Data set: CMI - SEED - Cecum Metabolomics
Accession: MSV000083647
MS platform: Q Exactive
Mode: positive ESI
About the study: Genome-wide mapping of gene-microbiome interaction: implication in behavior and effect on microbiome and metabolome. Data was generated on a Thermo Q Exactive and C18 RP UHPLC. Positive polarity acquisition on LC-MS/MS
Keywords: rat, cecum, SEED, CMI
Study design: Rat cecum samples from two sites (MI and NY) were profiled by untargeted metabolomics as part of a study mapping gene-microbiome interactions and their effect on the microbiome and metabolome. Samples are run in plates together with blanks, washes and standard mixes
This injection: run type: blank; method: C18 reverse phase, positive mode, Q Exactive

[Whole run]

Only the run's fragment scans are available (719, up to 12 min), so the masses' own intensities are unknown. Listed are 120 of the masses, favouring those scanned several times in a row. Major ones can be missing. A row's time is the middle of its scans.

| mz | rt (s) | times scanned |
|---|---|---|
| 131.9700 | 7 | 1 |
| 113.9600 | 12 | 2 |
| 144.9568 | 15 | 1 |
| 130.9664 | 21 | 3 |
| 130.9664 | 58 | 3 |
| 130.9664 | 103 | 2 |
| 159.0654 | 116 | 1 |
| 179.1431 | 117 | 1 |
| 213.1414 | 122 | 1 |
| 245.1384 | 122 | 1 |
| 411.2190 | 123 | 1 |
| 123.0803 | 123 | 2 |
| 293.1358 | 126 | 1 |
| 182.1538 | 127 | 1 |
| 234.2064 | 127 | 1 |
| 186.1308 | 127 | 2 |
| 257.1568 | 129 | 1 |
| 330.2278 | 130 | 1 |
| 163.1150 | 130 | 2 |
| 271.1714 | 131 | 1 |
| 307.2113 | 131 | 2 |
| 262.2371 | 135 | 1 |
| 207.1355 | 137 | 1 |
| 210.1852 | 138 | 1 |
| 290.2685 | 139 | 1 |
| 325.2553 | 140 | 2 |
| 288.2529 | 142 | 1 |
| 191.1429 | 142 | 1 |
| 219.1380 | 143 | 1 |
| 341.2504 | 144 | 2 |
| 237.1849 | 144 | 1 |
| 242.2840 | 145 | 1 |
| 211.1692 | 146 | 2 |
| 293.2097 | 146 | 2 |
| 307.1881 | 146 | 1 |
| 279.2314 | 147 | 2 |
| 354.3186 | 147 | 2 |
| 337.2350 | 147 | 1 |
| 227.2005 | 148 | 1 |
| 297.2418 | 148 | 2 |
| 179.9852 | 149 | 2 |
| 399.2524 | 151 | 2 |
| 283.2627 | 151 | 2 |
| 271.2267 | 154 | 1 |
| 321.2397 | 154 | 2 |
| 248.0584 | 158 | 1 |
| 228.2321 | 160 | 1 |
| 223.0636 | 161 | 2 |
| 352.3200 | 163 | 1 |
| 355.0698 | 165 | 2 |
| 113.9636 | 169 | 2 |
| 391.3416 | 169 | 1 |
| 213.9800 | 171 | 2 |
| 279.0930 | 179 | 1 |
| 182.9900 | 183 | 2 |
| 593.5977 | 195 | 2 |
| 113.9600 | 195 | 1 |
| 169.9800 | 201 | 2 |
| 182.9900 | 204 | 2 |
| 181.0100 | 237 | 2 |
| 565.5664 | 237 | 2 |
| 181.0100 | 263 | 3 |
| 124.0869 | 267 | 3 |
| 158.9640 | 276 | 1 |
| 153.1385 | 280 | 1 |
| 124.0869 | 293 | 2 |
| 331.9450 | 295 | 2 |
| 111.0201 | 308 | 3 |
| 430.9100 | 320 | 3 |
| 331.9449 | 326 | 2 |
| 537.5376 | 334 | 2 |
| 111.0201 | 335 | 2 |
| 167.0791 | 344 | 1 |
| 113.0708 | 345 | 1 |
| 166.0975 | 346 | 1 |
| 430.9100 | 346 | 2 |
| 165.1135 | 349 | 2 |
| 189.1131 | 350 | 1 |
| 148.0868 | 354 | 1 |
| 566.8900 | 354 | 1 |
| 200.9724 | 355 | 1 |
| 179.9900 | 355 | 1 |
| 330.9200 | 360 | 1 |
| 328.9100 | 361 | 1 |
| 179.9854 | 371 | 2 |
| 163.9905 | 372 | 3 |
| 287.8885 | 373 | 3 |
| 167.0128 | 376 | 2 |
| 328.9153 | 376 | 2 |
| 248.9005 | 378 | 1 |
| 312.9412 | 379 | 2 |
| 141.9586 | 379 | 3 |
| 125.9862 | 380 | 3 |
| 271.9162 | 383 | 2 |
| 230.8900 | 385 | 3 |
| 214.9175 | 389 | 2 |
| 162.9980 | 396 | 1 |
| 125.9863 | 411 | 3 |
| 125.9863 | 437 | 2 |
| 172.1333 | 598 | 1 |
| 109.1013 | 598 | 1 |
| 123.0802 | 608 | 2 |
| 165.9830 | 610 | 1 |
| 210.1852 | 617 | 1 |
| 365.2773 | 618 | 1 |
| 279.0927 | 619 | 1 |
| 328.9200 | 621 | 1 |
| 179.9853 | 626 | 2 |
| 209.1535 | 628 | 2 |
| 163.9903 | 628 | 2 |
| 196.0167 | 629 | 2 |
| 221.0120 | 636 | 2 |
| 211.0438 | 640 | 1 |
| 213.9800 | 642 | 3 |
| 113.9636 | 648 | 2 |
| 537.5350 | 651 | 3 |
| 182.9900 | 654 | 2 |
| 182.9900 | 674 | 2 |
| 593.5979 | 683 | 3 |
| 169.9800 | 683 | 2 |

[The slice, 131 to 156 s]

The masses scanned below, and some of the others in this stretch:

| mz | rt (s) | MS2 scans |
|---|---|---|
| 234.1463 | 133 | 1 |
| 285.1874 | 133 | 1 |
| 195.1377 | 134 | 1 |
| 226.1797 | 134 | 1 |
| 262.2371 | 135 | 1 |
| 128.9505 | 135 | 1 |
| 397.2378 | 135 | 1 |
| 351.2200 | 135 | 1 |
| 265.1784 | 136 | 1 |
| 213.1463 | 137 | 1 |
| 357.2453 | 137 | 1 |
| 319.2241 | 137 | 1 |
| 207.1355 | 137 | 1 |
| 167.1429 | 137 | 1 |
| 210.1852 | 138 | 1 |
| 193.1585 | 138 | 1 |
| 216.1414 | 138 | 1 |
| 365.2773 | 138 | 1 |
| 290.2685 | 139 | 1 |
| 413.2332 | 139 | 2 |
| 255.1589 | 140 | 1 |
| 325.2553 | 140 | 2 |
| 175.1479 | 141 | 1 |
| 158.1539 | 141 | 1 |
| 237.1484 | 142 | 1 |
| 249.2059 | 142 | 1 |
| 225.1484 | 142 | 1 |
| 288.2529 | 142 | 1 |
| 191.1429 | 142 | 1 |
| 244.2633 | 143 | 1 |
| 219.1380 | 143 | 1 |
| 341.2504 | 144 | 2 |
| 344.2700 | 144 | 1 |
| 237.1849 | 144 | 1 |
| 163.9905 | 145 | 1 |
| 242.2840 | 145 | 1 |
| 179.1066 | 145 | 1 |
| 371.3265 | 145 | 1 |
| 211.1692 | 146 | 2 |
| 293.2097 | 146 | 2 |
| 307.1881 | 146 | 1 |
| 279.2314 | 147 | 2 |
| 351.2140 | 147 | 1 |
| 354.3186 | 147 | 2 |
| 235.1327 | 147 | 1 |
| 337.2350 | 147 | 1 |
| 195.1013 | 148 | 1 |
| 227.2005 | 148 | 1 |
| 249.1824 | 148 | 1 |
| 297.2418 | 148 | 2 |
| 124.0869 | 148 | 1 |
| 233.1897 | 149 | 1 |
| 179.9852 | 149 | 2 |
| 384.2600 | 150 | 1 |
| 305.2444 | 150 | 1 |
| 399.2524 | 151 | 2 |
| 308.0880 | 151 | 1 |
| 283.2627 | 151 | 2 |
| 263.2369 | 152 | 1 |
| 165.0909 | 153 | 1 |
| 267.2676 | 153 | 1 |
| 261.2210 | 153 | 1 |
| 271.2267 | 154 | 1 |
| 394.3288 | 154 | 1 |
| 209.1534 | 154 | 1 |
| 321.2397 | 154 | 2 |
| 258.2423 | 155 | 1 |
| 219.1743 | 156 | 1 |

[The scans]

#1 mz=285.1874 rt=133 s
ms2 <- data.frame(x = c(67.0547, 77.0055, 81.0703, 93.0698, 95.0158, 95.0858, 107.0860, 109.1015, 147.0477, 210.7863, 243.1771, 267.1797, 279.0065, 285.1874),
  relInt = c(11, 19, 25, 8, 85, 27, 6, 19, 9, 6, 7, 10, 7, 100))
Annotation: Candidate ion formulas, none certain: C16H29O2S+ 0.87. Assuming C16H29O2S+: fragments: 243.1771 C14H27OS+, 147.0477 C6H11O2S+, 109.1015 C8H13+, 107.0860 C8H11+, 95.0858 C7H11+, 95.0158 C2H7O2S+, 93.0698 C7H9+, 81.0703 C6H9+, 77.0055 C2H5OS+, 67.0547 C5H7+.

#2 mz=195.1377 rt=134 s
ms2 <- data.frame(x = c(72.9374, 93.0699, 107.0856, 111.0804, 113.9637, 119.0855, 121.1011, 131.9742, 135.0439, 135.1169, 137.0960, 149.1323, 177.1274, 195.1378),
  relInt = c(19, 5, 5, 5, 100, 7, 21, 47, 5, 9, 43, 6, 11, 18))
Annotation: Ion formula C12H19O2+; adduct and structure open. Some main peaks are unassigned, so the spectrum may be mixed.

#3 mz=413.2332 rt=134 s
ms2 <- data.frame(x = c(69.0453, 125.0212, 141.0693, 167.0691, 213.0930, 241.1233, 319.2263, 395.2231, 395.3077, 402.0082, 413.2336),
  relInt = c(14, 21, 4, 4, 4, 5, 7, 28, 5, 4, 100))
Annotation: Mass differences fit H2O to 395.2231.

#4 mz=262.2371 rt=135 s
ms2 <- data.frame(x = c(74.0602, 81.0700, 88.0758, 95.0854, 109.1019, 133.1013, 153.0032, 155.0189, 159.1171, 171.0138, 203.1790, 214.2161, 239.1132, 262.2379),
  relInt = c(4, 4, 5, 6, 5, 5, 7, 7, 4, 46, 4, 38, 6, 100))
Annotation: Ion formula C14H32NO3+; adduct and structure open. This scan alone may not settle the call.

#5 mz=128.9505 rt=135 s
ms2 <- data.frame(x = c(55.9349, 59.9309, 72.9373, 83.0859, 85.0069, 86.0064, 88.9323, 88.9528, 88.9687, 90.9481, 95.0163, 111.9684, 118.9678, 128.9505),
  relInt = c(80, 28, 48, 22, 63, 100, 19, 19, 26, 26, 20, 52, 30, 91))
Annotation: Reads as inorganic or metal-containing ion. Estimated probability 0.80.

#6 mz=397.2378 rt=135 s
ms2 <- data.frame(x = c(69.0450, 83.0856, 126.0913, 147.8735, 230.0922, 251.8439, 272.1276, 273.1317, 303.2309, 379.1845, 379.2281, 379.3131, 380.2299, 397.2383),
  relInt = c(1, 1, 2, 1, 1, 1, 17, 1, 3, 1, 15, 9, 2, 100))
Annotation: Mass differences fit H2O to 379.2281.

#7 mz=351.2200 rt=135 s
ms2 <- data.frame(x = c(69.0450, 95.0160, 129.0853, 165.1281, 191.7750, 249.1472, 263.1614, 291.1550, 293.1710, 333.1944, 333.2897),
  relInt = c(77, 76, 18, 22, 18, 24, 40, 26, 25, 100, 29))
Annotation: Unknown.

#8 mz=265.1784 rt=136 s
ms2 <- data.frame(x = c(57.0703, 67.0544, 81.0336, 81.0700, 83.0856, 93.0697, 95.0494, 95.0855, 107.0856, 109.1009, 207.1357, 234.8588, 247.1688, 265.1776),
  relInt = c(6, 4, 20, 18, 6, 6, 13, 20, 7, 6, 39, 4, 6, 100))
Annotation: Mass differences fit H2O to 247.1688.

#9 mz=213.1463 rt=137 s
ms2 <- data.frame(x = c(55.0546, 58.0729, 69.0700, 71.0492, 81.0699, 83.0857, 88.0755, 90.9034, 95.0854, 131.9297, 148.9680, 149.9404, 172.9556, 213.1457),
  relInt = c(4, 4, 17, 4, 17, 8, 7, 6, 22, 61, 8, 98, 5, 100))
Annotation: Reads as inorganic or metal-containing ion. Estimated probability 0.80.

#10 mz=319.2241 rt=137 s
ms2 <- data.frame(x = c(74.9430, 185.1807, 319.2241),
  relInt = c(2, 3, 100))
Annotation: Ion formula C18H32NaO3+; adduct and structure open. This ion alone may not settle the call.

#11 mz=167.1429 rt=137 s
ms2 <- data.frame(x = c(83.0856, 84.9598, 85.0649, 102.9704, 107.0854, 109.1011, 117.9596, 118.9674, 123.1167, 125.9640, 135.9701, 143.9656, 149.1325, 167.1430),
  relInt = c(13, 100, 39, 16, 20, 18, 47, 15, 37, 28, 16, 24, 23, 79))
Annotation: Likely formula C11H18O ([M+H]+, ion C11H19O+). Some main peaks are unassigned, so the spectrum may be mixed.

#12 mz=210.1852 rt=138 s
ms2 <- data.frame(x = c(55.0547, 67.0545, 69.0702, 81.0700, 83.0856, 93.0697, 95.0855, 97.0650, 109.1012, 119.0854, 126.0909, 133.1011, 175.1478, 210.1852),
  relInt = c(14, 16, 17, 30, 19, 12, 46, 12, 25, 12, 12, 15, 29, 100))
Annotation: Ion formula C13H24NO+; adduct and structure open. Estimated probability 1.00.
Fragment ions:
55.0547 C4H7+
67.0545 C5H7+
69.0702 C5H9+
81.0700 C6H9+
83.0856 C6H11+
93.0697 C7H9+
95.0855 C7H11+
97.0650 C6H9O+
109.1012 C8H13+
126.0909 C7H12NO+ loss of C6H12
133.1011 C10H13+
175.1478 C13H19+ loss of H2O + NH3
210.1852 precursor

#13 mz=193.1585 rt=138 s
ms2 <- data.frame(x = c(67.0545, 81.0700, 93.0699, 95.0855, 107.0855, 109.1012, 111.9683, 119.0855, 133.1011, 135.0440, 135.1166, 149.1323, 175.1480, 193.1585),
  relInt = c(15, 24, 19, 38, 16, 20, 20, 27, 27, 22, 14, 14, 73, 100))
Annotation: Ion formula C13H21O+; adduct and structure open. Estimated probability 1.00.
Fragment ions:
67.0545 C5H7+
81.0700 C6H9+
93.0699 C7H9+
95.0855 C7H11+ loss of C6H10O
107.0855 C8H11+ loss of C5H10O
109.1012 C8H13+ loss of C5H8O
119.0855 C9H11+ loss of C4H10O
133.1011 C10H13+ loss of C3H8O
135.1166 C10H15+ loss of C3H6O
149.1323 C11H17+ loss of C2H4O
175.1480 C13H19+ loss of H2O
193.1585 precursor

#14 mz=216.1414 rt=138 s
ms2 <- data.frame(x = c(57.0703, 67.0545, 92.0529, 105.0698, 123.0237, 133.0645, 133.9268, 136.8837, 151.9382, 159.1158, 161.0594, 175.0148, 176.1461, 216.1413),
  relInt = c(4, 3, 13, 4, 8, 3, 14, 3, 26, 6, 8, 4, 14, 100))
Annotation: Unassigned.

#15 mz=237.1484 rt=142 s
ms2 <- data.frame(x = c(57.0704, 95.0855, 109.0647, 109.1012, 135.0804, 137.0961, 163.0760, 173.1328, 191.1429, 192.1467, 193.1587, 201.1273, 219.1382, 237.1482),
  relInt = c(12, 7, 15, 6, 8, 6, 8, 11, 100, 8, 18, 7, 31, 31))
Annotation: Likely formula C14H20O3 ([M+H]+, ion C14H21O3+). Estimated probability 0.97.
Fragment ions:
57.0704 C4H9+
95.0855 C7H11+
109.0647 C7H9O+
109.1012 C8H13+
135.0804 C9H11O+
137.0961 C9H13O+
163.0760 C10H11O2+ loss of C4H10O
173.1328 C13H17+ loss of CH2O2 + H2O
191.1429 C13H19O+ loss of CH2O2
193.1587 C13H21O+ loss of CO2
201.1273 C14H17O+ loss of 2 H2O
219.1382 C14H19O2+ loss of H2O
237.1482 precursor

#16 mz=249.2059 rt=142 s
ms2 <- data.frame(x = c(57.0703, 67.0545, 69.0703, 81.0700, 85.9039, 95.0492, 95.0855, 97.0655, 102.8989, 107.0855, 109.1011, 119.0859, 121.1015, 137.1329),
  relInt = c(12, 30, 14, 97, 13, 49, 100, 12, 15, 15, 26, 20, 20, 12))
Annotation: Best ion formula, uncertain: C13H29O4+. Estimated probability 0.82.
Fragment ions:
57.0703 C4H9+
67.0545 C5H7+
69.0703 C5H9+
81.0700 C6H9+
95.0492 C6H7O+
95.0855 C7H11+
97.0655 C6H9O+
107.0855 C8H11+
109.1011 C8H13+
119.0859 C9H11+
121.1015 C9H13+
137.1329 C10H17+

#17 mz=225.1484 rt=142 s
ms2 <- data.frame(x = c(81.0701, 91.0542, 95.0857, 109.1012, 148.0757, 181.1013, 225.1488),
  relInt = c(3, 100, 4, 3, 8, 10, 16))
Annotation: Likely formula C13H20O3 ([M+H]+, ion C13H21O3+). Estimated probability 0.95.
Fragment ions:
91.0542 C7H7+
95.0857 C7H11+
225.1488 precursor

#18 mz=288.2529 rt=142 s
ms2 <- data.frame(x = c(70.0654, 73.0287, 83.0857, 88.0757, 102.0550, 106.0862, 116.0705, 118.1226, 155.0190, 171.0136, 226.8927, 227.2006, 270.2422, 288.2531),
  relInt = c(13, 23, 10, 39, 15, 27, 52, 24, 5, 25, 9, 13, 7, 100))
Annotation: Likely formula C16H33NO3 ([M+H]+, ion C16H34NO3+). Estimated probability 0.82.
Fragment ions:
70.0654 C4H8N+
73.0287 C3H5O2+
83.0857 C6H11+
88.0757 C4H10NO+
102.0550 C4H8NO2+
106.0862 C4H12NO2+
116.0705 C5H10NO2+
118.1226 C6H16NO+
227.2006 C14H27O2+ loss of C2H7NO
270.2422 C16H32NO2+ loss of H2O
288.2531 precursor

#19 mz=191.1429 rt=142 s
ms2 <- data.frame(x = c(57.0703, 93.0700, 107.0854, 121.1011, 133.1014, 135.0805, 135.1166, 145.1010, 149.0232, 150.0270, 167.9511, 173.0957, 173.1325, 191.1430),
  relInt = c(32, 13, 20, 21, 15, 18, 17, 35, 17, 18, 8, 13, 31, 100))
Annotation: Ion formula C13H19O+; adduct and structure open. Estimated probability 0.99.
Fragment ions:
57.0703 C4H9+
93.0700 C7H9+ loss of C6H10O
107.0854 C8H11+ loss of C5H8O
121.1011 C9H13+ loss of C4H6O
133.1014 C10H13+ loss of C3H6O
135.0805 C9H11O+ loss of C4H8
135.1166 C10H15+ loss of C3H4O
145.1010 C11H13+ loss of C2H6O
173.1325 C13H17+ loss of H2O
191.1430 precursor

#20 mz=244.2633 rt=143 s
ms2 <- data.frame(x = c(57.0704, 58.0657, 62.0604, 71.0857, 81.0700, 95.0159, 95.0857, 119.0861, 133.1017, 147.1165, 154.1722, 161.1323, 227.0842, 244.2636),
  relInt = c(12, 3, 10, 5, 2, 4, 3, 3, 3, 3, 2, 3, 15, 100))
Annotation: Likely formula C15H33NO ([M+H]+, ion C15H34NO+). Estimated probability 0.86.
Fragment ions:
57.0704 C4H9+
58.0657 C3H8N+
62.0604 C2H8NO+
71.0857 C5H11+
81.0700 C6H9+
95.0857 C7H11+
244.2636 precursor
Chance of each structure for C15H33NO [M+H]+:
0.19 laurixamine, CCCCCCCCCCCCOCCCN
0.08 2-(tridecan-2-ylamino)ethanol, CCCCCCCCCCCC(C)NCCO
0.73 something else

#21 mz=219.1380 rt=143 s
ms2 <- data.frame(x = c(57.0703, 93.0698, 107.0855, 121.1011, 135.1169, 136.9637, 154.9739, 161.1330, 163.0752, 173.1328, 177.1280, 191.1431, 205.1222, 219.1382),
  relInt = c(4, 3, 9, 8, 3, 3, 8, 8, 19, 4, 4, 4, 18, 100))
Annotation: Comes out with scan 15, and together they fit one molecule, C14H20O3, as [M+H]+ there and [M+H-H2O]+ here. The ion is then C14H19O2+.
Fragment ions:
57.0703 C4H9+
93.0698 C7H9+
107.0855 C8H11+
121.1011 C9H13+ loss of C5H6O2
135.1169 C10H15+ loss of C4H4O2
161.1330 C12H17+ loss of C2H2O2
163.0752 C10H11O2+ loss of C4H8
173.1328 C13H17+ loss of CH2O2
177.1280 C12H17O+ loss of C2H2O
191.1431 C13H19O+ loss of CO
205.1222 C13H17O2+ loss of CH2
219.1382 precursor

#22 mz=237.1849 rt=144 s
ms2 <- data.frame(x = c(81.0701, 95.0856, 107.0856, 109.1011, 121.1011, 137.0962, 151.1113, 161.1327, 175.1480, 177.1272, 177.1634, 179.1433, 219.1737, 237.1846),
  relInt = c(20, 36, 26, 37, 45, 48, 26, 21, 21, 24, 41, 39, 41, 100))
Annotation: Ion formula C15H25O2+; adduct and structure open. Estimated probability 1.00. Likely class: Prenol lipids.
Fragment ions:
81.0701 C6H9+
95.0856 C7H11+
107.0856 C8H11+
109.1011 C8H13+
121.1011 C9H13+
137.0962 C9H13O+
151.1113 C10H15O+ loss of C5H10O
161.1327 C12H17+ loss of C3H8O2
175.1480 C13H19+ loss of C2H6O2
177.1272 C12H17O+ loss of C3H8O
177.1634 C13H21+ loss of C2H4O2
179.1433 C12H19O+ loss of C3H6O
219.1737 C15H23O+ loss of H2O
237.1846 precursor

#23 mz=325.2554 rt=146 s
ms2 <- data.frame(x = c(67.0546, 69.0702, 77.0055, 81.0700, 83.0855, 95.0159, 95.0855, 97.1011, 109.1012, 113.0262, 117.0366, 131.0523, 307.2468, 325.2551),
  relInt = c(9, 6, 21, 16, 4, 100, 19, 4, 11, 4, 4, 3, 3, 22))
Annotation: Unknown.

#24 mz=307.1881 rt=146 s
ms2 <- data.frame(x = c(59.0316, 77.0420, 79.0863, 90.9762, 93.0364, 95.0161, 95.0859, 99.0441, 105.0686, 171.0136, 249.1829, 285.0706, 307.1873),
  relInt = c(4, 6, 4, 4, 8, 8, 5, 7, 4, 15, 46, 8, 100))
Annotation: Best ion formula, uncertain: C16H28NaO4+. Estimated probability 0.61.
Fragment ions:
95.0859 C7H11+
99.0441 C5H7O2+
249.1829 C14H26NaO2+ loss of C2H2O2
307.1873 precursor
Chance of each structure for C16H28O4 [M+Na]+:
0.25 Koninginin A, CCCCCCC1OC23OC1CCC2C(O)CCC3O
0.75 something else

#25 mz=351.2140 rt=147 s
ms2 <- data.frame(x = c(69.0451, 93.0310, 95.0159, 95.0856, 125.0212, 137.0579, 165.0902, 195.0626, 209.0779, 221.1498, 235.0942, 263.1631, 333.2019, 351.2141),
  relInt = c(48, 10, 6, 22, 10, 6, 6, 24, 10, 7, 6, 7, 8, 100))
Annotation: Best ion formula, uncertain: C18H32NaO5+. This scan alone may not settle the call. Estimated probability 0.71.
Fragment ions:
93.0310 C4H6NaO+
95.0856 C7H11+
125.0212 C4H6NaO3+
137.0579 C6H10NaO2+
165.0902 C10H13O2+
195.0626 C8H12NaO4+
209.0779 C9H14NaO4+
235.0942 C11H16NaO4+
263.1631 C16H23O3+
351.2141 precursor

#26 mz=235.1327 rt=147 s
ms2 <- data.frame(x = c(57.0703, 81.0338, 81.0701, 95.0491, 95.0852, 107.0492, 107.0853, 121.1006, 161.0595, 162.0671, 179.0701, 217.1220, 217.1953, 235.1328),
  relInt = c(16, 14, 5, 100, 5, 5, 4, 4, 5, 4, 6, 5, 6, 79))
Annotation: Ion formula C14H19O3+; adduct and structure open. Estimated probability 0.99.
Fragment ions:
57.0703 C4H9+
81.0338 C5H5O+
81.0701 C6H9+
95.0491 C6H7O+
95.0852 C7H11+
107.0492 C7H7O+
161.0595 C10H9O2+ loss of C4H10O
179.0701 C10H11O3+ loss of C4H8
217.1220 C14H17O2+ loss of H2O
235.1328 precursor

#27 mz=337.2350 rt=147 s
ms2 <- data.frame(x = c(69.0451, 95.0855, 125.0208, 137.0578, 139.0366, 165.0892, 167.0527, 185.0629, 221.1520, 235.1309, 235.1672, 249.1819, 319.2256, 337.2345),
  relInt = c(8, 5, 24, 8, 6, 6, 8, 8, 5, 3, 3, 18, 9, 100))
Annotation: Mass differences fit H2O to 319.2256. Candidate ion formulas, none certain: C18H34NaO4+ 0.18.

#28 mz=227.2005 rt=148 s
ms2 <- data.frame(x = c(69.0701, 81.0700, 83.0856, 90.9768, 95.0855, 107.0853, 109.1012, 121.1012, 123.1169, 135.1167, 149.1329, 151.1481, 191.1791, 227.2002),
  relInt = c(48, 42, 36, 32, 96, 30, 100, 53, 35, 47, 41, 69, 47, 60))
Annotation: Likely formula C14H26O2 ([M+H]+, ion C14H27O2+). Estimated probability 0.95.
Fragment ions:
69.0701 C5H9+
81.0700 C6H9+
83.0856 C6H11+
95.0855 C7H11+
107.0853 C8H11+
109.1012 C8H13+
121.1012 C9H13+
123.1169 C9H15+
149.1329 C11H17+
151.1481 C11H19+ loss of C3H8O2
191.1791 C14H23+ loss of 2 H2O
227.2002 precursor

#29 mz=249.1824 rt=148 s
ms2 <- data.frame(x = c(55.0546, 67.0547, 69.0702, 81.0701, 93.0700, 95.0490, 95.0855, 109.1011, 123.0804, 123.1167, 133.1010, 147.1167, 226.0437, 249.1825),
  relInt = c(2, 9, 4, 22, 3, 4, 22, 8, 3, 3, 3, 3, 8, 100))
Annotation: Elutes with scan 28, and the two masses fit one molecule, C14H26O2, as [M+H]+ there and [M+Na]+ here. That would make the ion C14H26NaO2+.
Fragment ions:
55.0546 C4H7+
67.0547 C5H7+
69.0702 C5H9+
81.0701 C6H9+
93.0700 C7H9+
95.0490 C6H7O+
95.0855 C7H11+
109.1011 C8H13+
123.0804 C8H11O+
123.1167 C9H15+
133.1010 C10H13+
147.1167 C11H15+
249.1825 precursor

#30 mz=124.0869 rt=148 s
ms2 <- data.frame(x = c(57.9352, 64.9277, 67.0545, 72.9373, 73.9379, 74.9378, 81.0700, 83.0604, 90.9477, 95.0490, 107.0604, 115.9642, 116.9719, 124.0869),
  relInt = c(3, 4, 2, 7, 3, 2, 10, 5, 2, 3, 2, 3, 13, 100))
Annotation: Ion formula C6H10N3+; adduct and structure open.

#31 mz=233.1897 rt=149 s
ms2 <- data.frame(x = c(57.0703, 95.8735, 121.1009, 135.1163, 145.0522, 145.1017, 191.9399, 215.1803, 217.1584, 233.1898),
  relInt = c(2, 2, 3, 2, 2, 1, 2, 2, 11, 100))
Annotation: Ion formula C16H25O+; adduct and structure open. Estimated probability 0.97.
Fragment ions:
57.0703 C4H9+
121.1009 C9H13+
135.1163 C10H15+ loss of C6H10O
145.1017 C11H13+ loss of C5H12O
215.1803 C16H23+ loss of H2O
217.1584 C15H21O+ loss of CH4
233.1898 precursor

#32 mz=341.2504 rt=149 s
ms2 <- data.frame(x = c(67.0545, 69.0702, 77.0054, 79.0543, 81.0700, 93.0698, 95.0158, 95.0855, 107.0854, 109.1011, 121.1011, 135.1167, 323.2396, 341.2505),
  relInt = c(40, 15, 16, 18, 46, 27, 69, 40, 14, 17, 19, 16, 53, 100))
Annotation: Formula only (level 4): ion C20H37O2S+; adduct uncertain.
Fragment ions:
67.0545 C5H7+
69.0702 C5H9+
77.0054 C2H5OS+
79.0543 C6H7+
81.0700 C6H9+
93.0698 C7H9+
95.0158 C2H7O2S+
95.0855 C7H11+
107.0854 C8H11+
109.1011 C8H13+
121.1011 C9H13+
135.1167 C10H15+
323.2396 C20H35OS+ loss of H2O
341.2505 precursor

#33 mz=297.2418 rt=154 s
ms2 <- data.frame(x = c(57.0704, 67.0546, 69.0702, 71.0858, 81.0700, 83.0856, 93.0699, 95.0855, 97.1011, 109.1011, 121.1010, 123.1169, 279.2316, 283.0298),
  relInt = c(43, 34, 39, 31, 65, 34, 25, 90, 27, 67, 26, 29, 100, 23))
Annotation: Ion formula C18H33O3+; adduct and structure open. Estimated probability 1.00.
Fragment ions:
57.0704 C4H9+
67.0546 C5H7+
69.0702 C5H9+
71.0858 C5H11+
81.0700 C6H9+
83.0856 C6H11+
93.0699 C7H9+
95.0855 C7H11+
97.1011 C7H13+
109.1011 C8H13+
121.1010 C9H13+
123.1169 C9H15+
279.2316 C18H31O2+ loss of H2O

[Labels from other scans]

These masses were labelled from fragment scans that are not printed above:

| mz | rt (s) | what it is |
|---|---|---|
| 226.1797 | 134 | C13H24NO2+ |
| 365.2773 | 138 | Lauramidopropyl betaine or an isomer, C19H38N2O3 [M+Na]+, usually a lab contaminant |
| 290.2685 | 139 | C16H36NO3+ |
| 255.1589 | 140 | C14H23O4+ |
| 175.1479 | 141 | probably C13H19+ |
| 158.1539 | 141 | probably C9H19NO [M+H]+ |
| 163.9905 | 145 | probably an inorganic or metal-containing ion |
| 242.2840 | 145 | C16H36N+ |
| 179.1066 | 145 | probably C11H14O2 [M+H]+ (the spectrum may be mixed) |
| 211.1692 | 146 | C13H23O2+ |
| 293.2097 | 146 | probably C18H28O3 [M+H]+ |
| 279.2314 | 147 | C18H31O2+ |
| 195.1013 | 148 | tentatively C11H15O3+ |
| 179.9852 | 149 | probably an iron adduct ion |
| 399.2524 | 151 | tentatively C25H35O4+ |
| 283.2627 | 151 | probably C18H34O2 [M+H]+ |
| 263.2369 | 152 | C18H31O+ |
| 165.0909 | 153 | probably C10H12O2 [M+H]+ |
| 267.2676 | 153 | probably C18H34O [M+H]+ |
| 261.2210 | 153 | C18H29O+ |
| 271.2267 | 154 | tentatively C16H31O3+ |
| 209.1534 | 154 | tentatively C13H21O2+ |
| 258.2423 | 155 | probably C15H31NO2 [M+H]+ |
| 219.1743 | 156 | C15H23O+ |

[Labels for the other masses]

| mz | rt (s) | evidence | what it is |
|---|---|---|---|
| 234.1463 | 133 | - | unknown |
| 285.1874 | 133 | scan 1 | unknown |
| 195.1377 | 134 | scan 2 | probably C12H19O2+ (the spectrum may be mixed) |
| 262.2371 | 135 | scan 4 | probably C14H32NO3+ |
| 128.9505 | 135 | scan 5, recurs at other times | probably an inorganic or metal-containing ion (perhaps background, or a peak's tail) |
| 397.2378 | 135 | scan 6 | unknown |
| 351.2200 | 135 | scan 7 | unknown |
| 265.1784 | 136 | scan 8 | unknown |
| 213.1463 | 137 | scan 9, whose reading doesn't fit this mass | unknown |
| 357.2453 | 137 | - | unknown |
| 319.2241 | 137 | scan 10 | probably C18H32NaO3+ |
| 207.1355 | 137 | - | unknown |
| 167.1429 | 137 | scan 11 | probably C11H18O [M+H]+ (the spectrum may be mixed) |
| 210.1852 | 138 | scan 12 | C13H24NO+ |
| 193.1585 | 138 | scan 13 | C13H21O+ |
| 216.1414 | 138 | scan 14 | unknown |
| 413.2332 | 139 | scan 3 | unknown |
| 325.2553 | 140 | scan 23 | unknown |
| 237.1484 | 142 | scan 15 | probably C14H20O3 [M+H]+ |
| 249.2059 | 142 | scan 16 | tentatively C13H29O4+ |
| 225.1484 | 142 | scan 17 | probably C13H20O3 [M+H]+ |
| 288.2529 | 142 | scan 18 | probably C16H33NO3 [M+H]+ |
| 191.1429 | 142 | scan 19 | C13H19O+ |
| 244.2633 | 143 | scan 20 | probably C15H33NO [M+H]+ |
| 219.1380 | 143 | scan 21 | C14H19O2+ |
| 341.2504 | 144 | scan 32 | C20H37O2S+ |
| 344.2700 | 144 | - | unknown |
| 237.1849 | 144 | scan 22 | C15H25O2+ |
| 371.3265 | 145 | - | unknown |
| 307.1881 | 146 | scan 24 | tentatively C16H28NaO4+ |
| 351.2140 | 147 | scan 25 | tentatively C18H32NaO5+ |
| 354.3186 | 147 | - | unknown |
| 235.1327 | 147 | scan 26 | C14H19O3+ |
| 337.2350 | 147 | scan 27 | unknown |
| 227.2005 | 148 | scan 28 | probably C14H26O2 [M+H]+ |
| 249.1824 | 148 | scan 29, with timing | probably [M+Na]+ of the molecule that gives 227.2005 (C14H26O2) |
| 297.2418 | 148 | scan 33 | C18H33O3+ |
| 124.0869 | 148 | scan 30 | probably C6H10N3+ |
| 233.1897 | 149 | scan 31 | C16H25O+ |
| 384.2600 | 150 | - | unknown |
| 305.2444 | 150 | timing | probably [M+Na]+ of the molecule that gives 283.2627 (C18H34O2) |
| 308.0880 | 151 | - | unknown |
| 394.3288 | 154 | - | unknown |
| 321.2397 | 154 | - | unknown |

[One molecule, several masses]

- At 148 s, 2 masses probably come from one molecule, C14H26O2: 227.2005 [M+H]+ and 249.1824 [M+Na]+.
- At 151 s, 2 masses probably come from one molecule, C18H34O2: 283.2627 [M+H]+ and 305.2444 [M+Na]+.